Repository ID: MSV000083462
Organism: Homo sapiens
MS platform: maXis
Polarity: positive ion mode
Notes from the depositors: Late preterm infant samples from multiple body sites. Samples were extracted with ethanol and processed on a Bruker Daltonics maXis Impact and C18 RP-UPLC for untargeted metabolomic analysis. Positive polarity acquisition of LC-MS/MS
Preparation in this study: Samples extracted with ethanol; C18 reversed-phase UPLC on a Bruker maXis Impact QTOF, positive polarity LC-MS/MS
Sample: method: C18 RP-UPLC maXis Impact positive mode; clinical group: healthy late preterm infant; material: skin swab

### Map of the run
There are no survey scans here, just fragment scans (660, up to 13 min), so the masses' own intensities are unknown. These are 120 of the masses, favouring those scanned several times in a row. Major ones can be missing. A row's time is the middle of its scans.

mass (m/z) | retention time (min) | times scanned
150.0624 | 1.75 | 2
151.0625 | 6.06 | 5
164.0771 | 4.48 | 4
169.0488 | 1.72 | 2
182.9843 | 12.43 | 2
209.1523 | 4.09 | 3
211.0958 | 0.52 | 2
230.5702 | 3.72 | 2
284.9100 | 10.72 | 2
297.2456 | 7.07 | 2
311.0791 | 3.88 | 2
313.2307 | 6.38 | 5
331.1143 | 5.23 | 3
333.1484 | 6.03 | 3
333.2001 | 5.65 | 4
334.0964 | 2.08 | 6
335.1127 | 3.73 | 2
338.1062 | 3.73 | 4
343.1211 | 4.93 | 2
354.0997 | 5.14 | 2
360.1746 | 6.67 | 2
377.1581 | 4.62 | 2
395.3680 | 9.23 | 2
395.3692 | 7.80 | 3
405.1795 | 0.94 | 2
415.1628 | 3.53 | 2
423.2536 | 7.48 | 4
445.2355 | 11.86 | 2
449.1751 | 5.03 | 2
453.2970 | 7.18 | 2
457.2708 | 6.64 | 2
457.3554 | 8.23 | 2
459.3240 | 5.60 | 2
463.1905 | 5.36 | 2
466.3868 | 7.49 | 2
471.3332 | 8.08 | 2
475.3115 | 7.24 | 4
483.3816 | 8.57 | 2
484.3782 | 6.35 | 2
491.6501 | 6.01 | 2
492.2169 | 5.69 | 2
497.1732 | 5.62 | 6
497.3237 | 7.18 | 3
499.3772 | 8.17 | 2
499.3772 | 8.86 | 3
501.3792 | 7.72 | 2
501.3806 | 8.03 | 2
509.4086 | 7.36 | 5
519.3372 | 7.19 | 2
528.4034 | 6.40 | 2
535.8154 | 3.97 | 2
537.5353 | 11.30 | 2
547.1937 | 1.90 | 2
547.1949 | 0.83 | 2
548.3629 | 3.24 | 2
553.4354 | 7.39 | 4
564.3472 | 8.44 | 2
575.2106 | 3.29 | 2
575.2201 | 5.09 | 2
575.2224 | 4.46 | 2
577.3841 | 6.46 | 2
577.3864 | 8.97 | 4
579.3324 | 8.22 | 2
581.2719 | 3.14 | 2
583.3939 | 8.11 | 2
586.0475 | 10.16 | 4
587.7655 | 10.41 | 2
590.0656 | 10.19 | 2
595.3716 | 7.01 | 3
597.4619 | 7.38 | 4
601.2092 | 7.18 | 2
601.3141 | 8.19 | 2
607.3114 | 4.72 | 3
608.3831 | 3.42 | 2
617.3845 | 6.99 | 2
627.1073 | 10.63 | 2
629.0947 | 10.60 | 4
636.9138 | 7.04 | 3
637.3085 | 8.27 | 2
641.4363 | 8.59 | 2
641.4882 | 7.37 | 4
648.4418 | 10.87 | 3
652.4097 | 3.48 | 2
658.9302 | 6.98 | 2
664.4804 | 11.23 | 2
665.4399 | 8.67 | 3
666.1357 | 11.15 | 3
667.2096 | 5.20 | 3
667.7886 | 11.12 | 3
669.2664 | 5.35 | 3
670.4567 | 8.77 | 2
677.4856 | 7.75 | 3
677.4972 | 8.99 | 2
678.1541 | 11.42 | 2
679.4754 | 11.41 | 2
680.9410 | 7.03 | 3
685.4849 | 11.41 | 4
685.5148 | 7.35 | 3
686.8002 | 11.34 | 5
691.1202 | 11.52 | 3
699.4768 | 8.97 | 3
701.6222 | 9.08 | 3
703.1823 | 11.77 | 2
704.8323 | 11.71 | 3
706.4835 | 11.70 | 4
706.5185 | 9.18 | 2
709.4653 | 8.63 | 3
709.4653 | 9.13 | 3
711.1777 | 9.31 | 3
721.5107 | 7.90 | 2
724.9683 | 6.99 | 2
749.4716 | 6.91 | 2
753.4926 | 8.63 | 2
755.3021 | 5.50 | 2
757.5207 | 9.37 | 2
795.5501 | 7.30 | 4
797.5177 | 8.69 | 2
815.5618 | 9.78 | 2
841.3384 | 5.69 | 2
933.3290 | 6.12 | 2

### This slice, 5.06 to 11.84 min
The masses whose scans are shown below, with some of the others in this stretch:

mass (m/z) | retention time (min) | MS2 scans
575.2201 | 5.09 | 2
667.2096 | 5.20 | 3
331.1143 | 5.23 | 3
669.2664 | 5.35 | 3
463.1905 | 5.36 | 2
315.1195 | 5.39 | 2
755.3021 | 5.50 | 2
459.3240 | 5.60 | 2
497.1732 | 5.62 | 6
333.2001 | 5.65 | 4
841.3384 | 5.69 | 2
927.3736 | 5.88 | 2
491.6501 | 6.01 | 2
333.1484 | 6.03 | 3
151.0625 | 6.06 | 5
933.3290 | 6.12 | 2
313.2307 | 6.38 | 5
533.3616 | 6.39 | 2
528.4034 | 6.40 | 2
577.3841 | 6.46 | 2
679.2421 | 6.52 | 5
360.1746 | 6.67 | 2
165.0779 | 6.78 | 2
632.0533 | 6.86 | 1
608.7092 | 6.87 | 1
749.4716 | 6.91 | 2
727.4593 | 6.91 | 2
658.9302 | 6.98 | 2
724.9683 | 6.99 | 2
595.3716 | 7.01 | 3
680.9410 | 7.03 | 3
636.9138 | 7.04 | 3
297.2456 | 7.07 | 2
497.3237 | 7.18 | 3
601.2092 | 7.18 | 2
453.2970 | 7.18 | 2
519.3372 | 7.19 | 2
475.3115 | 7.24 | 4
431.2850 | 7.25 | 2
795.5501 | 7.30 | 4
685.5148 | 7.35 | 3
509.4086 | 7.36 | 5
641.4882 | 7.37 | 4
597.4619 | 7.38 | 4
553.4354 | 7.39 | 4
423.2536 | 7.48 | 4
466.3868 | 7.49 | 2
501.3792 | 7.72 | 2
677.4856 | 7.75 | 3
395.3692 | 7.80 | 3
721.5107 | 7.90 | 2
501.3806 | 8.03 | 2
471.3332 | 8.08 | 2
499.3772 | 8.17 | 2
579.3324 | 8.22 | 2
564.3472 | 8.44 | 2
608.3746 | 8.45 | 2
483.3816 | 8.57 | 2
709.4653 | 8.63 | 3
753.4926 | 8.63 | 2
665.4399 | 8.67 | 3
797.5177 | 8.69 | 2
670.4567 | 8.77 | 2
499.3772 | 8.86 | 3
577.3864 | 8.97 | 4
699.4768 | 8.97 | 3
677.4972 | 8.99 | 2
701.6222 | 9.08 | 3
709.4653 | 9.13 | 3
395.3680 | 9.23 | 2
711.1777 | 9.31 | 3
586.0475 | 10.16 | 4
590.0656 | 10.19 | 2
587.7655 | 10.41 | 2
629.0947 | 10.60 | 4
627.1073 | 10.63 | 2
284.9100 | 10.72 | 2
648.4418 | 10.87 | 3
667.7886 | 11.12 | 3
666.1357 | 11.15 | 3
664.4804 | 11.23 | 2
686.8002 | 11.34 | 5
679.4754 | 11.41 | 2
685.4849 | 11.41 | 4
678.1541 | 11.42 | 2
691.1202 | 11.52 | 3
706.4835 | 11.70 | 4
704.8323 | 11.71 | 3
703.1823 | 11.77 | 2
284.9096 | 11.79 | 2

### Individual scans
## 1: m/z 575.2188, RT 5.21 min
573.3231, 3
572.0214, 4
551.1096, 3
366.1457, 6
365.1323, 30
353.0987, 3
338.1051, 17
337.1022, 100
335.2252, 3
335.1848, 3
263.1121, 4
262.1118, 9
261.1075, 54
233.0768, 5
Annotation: Ion formula probably C31H36NaO9+. Estimated probability 0.60.
Annotated peaks: 233.0768 C11H14NaO4+; 261.1075 C13H18NaO4+; 337.1022 C18H18NaO5+; 365.1323 C20H22NaO5+

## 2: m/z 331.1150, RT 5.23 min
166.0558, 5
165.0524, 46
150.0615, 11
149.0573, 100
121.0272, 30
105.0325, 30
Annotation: Likely formula C18H18O6 ([M+H]+, ion C18H19O6+). Some main peaks are unassigned, so the spectrum may be mixed.

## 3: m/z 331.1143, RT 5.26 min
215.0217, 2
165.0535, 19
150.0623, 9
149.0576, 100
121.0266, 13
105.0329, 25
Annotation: Likely formula C18H18O6 ([M+H]+, ion C18H19O6+). Some main peaks are unassigned, so the spectrum may be mixed.

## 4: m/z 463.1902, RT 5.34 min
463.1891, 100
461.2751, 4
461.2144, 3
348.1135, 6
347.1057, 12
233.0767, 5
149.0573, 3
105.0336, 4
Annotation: Ion formula probably C22H32NaO9+. This scan alone may not settle the call.

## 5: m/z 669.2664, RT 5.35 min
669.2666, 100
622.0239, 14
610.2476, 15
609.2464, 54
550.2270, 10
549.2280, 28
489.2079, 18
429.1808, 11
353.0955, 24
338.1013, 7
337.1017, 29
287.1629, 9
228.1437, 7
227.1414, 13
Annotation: Ion formula probably C30H46NaO15+. This scan alone may not settle the call. Estimated probability 0.71.
Annotated peaks: 429.1808 C20H29O10+; 489.2079 C24H34NaO9+ loss of C6H12O6; 609.2464 C28H42NaO13+ loss of C2H4O2; 669.2666 precursor

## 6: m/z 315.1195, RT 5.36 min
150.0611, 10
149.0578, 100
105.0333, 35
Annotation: Ion formula probably C18H19O5+. This scan alone may not settle the call. Some main peaks are unassigned, so the spectrum may be mixed.

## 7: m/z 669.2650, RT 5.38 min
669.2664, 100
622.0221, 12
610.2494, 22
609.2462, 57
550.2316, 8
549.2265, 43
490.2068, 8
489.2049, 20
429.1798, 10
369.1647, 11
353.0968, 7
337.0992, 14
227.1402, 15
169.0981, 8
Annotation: Ion formula probably C30H46NaO15+. This scan alone may not settle the call. Estimated probability 0.72.
Annotated peaks: 227.1402 C14H20NaO+; 369.1647 C20H26NaO5+; 429.1798 C20H29O10+; 489.2049 C24H34NaO9+ loss of C6H12O6; 549.2265 C26H38NaO11+ loss of C4H8O4; 609.2462 C28H42NaO13+ loss of C2H4O2; 669.2664 precursor

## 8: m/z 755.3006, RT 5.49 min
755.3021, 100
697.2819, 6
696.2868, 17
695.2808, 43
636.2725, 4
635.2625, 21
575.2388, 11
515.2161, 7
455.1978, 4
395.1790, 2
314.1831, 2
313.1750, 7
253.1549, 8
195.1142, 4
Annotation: Neutral losses: C2H4O2 to 695.2808, C6H12O6 to 575.2388. Formula: undetermined. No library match. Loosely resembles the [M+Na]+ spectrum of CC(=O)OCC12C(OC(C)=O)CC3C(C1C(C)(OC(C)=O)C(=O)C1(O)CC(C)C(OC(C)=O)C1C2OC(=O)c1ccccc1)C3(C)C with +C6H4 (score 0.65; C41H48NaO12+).

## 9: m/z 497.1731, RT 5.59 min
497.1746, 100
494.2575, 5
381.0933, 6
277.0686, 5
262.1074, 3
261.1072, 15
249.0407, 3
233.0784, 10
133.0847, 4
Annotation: Likely formula C25H30O9 ([M+Na]+, ion C25H30NaO9+). Estimated probability 0.85.
Annotated peaks: 133.0847 C6H13O3+; 233.0784 C11H14NaO4+; 249.0407 C12H9O6+; 261.1072 C13H18NaO4+; 381.0933 C19H18NaO7+ loss of C6H12O2; 497.1746 precursor

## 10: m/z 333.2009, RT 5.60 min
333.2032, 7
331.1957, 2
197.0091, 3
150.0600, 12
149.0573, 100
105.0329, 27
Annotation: Ion formula probably C18H30NaO4+. This ion alone may not settle the call. Estimated probability 0.74.
Annotated peaks: 149.0573 C7H10NaO2+ loss of C11H20O2; 333.2032 precursor

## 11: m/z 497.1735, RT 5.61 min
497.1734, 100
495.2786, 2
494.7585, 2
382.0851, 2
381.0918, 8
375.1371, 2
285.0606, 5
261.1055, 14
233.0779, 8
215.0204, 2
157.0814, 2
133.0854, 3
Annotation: Likely formula C25H30O9 ([M+Na]+, ion C25H30NaO9+). Estimated probability 0.89.
Annotated peaks: 133.0854 C6H13O3+; 215.0204 C8H7O7+; 233.0779 C11H14NaO4+; 381.0918 C19H18NaO7+ loss of C6H12O2; 497.1734 precursor

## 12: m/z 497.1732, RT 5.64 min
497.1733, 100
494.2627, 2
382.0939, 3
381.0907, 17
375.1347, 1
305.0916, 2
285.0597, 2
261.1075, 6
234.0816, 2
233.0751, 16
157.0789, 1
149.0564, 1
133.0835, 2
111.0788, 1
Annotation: Likely formula C25H30O9 ([M+Na]+, ion C25H30NaO9+). Estimated probability 0.86. Likely class: Benzene and substituted derivatives. This scan alone may not settle the call.
Annotated peaks: 149.0564 C7H10NaO2+; 261.1075 C13H18NaO4+; 381.0907 C19H18NaO7+ loss of C6H12O2; 497.1733 precursor

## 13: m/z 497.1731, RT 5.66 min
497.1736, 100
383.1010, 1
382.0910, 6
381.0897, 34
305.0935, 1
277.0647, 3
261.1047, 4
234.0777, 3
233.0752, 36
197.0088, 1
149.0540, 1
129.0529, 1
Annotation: Ion formula probably C25H30NaO9+. This scan alone may not settle the call.

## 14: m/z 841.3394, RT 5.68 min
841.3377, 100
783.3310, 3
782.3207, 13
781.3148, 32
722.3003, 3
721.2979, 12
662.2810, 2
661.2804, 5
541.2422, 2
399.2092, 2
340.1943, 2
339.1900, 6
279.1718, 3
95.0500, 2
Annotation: Neutral losses: C2H4O2 to 781.3148, C6H12O6 to 661.2804. Formula: undetermined. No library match.

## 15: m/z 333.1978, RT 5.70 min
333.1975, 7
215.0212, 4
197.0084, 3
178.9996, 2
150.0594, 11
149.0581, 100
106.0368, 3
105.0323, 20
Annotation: Ion formula probably C18H28NaO4+. What was isolated is the M+2 isotope of that ion. Estimated probability 0.50.

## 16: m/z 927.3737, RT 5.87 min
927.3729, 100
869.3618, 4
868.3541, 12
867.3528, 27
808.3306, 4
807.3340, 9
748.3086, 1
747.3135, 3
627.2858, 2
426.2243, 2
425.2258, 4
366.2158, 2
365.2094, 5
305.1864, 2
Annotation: Neutral losses: C2H4O2 to 867.3528, C6H12O6 to 747.3135. Formula: undetermined. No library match.

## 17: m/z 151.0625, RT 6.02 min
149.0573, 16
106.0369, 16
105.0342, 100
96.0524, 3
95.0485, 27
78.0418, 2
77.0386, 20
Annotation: Likely formula C6H6N4O ([M+H]+, ion C6H7N4O+). This scan alone may not settle the call. Estimated probability 0.82.

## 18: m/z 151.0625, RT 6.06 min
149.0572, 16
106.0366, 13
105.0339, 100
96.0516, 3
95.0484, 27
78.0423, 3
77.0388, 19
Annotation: Likely formula C6H6N4O ([M+H]+, ion C6H7N4O+). This scan alone may not settle the call. Estimated probability 0.83.

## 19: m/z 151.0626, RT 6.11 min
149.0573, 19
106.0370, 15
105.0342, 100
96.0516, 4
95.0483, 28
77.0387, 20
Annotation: Likely formula C6H6N4O ([M+H]+, ion C6H7N4O+). This scan alone may not settle the call. Estimated probability 0.82.

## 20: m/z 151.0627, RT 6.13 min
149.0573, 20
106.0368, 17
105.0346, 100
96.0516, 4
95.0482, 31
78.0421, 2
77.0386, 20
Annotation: Composition C6H7N4O+; not identified further. This scan alone may not settle the call. Some main peaks are unassigned, so the spectrum may be mixed.

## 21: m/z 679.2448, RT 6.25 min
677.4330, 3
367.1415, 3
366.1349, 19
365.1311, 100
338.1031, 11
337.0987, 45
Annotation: Ion formula probably C38H40NaO10+. This ion alone may not settle the call. Estimated probability 0.62.

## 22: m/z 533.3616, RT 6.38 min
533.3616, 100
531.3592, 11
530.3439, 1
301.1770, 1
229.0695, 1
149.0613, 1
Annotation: Ion formula probably C26H54NaO9+. This ion alone may not settle the call.

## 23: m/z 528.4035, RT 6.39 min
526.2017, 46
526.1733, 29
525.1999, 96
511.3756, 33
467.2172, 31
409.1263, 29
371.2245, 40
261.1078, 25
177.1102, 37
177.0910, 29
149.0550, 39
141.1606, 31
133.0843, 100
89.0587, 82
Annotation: Neutral losses: NH3 to 511.3756. Low-mass fragments fit 89.0587 C4H9O2+. Possible markers: 89.0587 (polyethylene glycol unit). Formula: undetermined. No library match.

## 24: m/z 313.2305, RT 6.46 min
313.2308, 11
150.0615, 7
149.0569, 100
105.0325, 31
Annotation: Ion formula probably C18H31O4+. What was isolated is the M+2 isotope of that ion.

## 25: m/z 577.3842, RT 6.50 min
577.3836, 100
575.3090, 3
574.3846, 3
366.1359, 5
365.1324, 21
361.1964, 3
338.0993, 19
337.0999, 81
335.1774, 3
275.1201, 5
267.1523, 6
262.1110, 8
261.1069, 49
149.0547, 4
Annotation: Candidate ion formulas, none certain: C32H53N2O7+, score 0.09. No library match.

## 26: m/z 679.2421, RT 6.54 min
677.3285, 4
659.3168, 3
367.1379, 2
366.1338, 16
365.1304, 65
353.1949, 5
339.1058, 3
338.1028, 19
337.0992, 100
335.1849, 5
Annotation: Candidate ion formulas, none certain: C29H43O18+, score 0.25; C36H39O13+, score 0.12. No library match.

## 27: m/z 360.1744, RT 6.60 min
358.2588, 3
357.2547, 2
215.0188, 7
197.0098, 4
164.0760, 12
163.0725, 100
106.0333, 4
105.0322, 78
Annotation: Candidate ion formulas, none certain: C19H26N3O2S+, score 0.40. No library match.

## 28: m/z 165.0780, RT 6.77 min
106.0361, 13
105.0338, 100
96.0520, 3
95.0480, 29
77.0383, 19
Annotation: Candidate ion formulas, none certain: C7H9N4O+, score 0.74. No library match.

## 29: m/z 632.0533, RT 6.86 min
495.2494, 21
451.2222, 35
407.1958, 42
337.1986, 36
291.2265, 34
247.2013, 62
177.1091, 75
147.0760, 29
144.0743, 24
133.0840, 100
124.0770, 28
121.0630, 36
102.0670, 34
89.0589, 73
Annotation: Low-mass fragments fit 89.0589 C4H9O2+. Possible markers: 89.0589 (polyethylene glycol unit). Formula: undetermined. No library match.

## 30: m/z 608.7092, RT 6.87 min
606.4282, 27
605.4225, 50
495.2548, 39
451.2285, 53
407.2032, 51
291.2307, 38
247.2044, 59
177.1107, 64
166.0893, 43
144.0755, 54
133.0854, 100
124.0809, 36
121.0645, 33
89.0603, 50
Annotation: Low-mass fragments fit 89.0603 C4H9O2+. Possible markers: 89.0603 (polyethylene glycol unit). Formula: undetermined. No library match.

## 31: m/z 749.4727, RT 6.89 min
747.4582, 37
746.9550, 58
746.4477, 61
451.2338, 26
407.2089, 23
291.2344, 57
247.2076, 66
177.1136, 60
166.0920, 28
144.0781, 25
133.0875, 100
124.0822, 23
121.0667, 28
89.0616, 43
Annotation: Low-mass fragments fit 89.0616 C4H9O2+. Possible markers: 89.0616 (polyethylene glycol unit). Formula: undetermined. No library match.

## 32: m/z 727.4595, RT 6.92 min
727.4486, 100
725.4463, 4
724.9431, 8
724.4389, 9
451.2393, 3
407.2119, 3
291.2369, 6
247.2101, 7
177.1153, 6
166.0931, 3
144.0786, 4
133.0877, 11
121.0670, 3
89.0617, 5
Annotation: Ion formula probably C37H68NaO12+. This ion alone may not settle the call.

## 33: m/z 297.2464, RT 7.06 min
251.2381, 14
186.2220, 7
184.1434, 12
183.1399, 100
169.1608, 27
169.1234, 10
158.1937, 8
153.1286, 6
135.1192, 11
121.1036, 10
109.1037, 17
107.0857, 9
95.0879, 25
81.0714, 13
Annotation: Ion formula probably C18H33O3+. Estimated probability 0.90.
Annotated peaks: 81.0714 C6H9+; 107.0857 C8H11+ loss of C10H22O3; 153.1286 C10H17O+ loss of C8H16O2; 169.1234 C10H17O2+ loss of C8H16O; 169.1608 C11H21O+ loss of C7H12O2; 183.1399 C11H19O2+ loss of C7H14O; 251.2381 C17H31O+ loss of CH2O2

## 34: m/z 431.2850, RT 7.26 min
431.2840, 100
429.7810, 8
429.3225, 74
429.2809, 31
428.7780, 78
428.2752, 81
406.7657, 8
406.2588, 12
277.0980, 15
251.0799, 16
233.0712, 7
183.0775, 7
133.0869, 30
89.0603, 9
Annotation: Low-mass fragments fit 89.0603 C4H9O2+. Formula: undetermined. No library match.

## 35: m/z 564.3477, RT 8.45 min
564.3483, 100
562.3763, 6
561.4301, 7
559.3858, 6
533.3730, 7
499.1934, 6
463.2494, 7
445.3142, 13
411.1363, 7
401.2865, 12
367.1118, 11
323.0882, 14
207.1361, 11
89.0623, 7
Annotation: Formula: undetermined. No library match.

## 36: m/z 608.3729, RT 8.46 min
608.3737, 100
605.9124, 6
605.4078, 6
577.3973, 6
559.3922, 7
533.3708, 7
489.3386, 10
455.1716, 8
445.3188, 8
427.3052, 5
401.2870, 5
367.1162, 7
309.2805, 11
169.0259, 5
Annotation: Formula: undetermined. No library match.

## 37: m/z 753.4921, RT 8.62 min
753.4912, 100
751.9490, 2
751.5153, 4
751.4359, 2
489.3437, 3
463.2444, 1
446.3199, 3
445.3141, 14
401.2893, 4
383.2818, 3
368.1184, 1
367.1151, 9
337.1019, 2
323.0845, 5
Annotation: Candidate ion formulas, none certain: C45H69O9+, score 0.10. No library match.

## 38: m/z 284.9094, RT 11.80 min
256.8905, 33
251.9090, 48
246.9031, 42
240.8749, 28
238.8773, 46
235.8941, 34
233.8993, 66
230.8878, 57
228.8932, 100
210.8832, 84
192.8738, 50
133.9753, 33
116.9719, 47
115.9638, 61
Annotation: Reads as inorganic or metal-containing ion. Estimated probability 0.80.

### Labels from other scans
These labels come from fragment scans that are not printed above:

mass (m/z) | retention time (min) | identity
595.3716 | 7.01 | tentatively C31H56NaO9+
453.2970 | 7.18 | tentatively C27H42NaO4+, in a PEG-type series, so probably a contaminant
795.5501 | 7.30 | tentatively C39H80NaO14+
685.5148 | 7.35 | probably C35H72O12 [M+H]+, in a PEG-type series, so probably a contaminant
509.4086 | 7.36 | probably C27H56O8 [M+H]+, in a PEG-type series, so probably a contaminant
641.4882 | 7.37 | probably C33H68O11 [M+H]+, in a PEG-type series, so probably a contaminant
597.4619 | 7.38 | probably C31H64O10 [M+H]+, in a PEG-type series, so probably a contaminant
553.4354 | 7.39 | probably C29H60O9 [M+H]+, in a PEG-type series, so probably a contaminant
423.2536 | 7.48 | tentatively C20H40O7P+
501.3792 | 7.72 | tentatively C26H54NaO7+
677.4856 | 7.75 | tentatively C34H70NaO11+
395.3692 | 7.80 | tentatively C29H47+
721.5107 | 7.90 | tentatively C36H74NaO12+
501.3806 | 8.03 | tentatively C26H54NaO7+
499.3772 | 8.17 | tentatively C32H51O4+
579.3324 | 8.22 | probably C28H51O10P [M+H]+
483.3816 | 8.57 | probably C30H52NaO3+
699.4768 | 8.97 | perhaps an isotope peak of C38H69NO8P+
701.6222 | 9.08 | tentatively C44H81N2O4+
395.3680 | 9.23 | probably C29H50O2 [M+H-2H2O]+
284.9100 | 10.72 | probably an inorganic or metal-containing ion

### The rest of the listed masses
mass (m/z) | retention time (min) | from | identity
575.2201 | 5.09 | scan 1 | tentatively C31H36NaO9+
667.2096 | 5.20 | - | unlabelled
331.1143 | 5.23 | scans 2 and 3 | probably C18H18O6 [M+H]+ (the spectrum may be mixed)
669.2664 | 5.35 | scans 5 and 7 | tentatively C30H46NaO15+
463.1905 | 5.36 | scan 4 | tentatively C22H32NaO9+
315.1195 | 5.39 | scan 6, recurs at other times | tentatively C18H19O5+ (the spectrum may be mixed) (perhaps background, or a peak's tail)
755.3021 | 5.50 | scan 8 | unlabelled
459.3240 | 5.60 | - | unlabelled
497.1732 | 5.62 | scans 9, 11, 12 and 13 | probably C25H30O9 [M+Na]+
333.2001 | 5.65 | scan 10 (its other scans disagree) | tentatively C18H30NaO4+
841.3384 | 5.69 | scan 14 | unlabelled
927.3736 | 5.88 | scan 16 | unlabelled
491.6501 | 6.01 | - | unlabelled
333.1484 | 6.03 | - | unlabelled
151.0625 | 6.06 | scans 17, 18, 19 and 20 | probably C6H6N4O [M+H]+
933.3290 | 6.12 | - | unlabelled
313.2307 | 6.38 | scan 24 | perhaps an isotope peak of C18H31O4+
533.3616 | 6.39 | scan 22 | tentatively C26H54NaO9+
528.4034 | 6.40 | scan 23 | unlabelled
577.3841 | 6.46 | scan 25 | unlabelled
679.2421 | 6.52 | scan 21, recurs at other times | tentatively C38H40NaO10+ (perhaps background, or a peak's tail)
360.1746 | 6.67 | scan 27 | unlabelled
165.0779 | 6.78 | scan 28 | unlabelled
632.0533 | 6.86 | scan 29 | unlabelled
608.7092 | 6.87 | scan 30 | unlabelled
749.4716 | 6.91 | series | likely an ethoxylated polymer, in a series 44.026 Da apart in neutral mass
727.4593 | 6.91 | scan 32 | tentatively C37H68NaO12+, in a PEG-type series, so probably a contaminant
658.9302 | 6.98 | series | likely an ethoxylated polymer, in a series 44.026 Da apart in neutral mass
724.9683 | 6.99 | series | likely an ethoxylated polymer, in a series 44.026 Da apart in neutral mass
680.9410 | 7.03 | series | likely an ethoxylated polymer, in a series 44.026 Da apart in neutral mass
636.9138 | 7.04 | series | likely an ethoxylated polymer, in a series 44.026 Da apart in neutral mass
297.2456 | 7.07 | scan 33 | tentatively C18H33O3+
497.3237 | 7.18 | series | likely an ethoxylated polymer, in a series 44.026 Da apart in neutral mass
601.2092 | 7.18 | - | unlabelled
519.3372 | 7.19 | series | likely an ethoxylated polymer, in a series 44.026 Da apart in neutral mass
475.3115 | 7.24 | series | likely an ethoxylated polymer, in a series 44.026 Da apart in neutral mass
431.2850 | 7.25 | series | likely an ethoxylated polymer, in a series 44.026 Da apart in neutral mass
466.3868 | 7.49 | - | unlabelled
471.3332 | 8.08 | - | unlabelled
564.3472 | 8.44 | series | likely an ethoxylated polymer, in a series 44.026 Da apart in neutral mass
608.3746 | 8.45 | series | likely an ethoxylated polymer, in a series 44.026 Da apart in neutral mass
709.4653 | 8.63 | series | likely an ethoxylated polymer, in a series 44.026 Da apart in neutral mass
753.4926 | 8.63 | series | likely an ethoxylated polymer, in a series 44.026 Da apart in neutral mass
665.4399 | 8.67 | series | likely an ethoxylated polymer, in a series 44.026 Da apart in neutral mass
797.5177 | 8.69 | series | likely an ethoxylated polymer, in a series 44.026 Da apart in neutral mass
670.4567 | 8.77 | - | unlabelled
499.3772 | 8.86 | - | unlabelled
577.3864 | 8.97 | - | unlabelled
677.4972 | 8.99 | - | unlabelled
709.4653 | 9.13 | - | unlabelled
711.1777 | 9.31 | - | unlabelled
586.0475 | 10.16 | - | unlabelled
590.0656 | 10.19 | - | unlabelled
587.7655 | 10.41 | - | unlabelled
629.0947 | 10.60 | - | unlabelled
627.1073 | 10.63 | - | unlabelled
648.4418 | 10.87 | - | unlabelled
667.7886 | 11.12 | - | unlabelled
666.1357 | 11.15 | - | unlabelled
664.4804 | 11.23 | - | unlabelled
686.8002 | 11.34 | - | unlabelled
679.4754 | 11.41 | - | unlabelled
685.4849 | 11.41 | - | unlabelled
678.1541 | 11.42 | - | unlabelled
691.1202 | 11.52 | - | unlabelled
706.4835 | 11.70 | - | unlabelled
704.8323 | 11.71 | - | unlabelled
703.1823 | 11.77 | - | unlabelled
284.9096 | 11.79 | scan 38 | probably an inorganic or metal-containing ion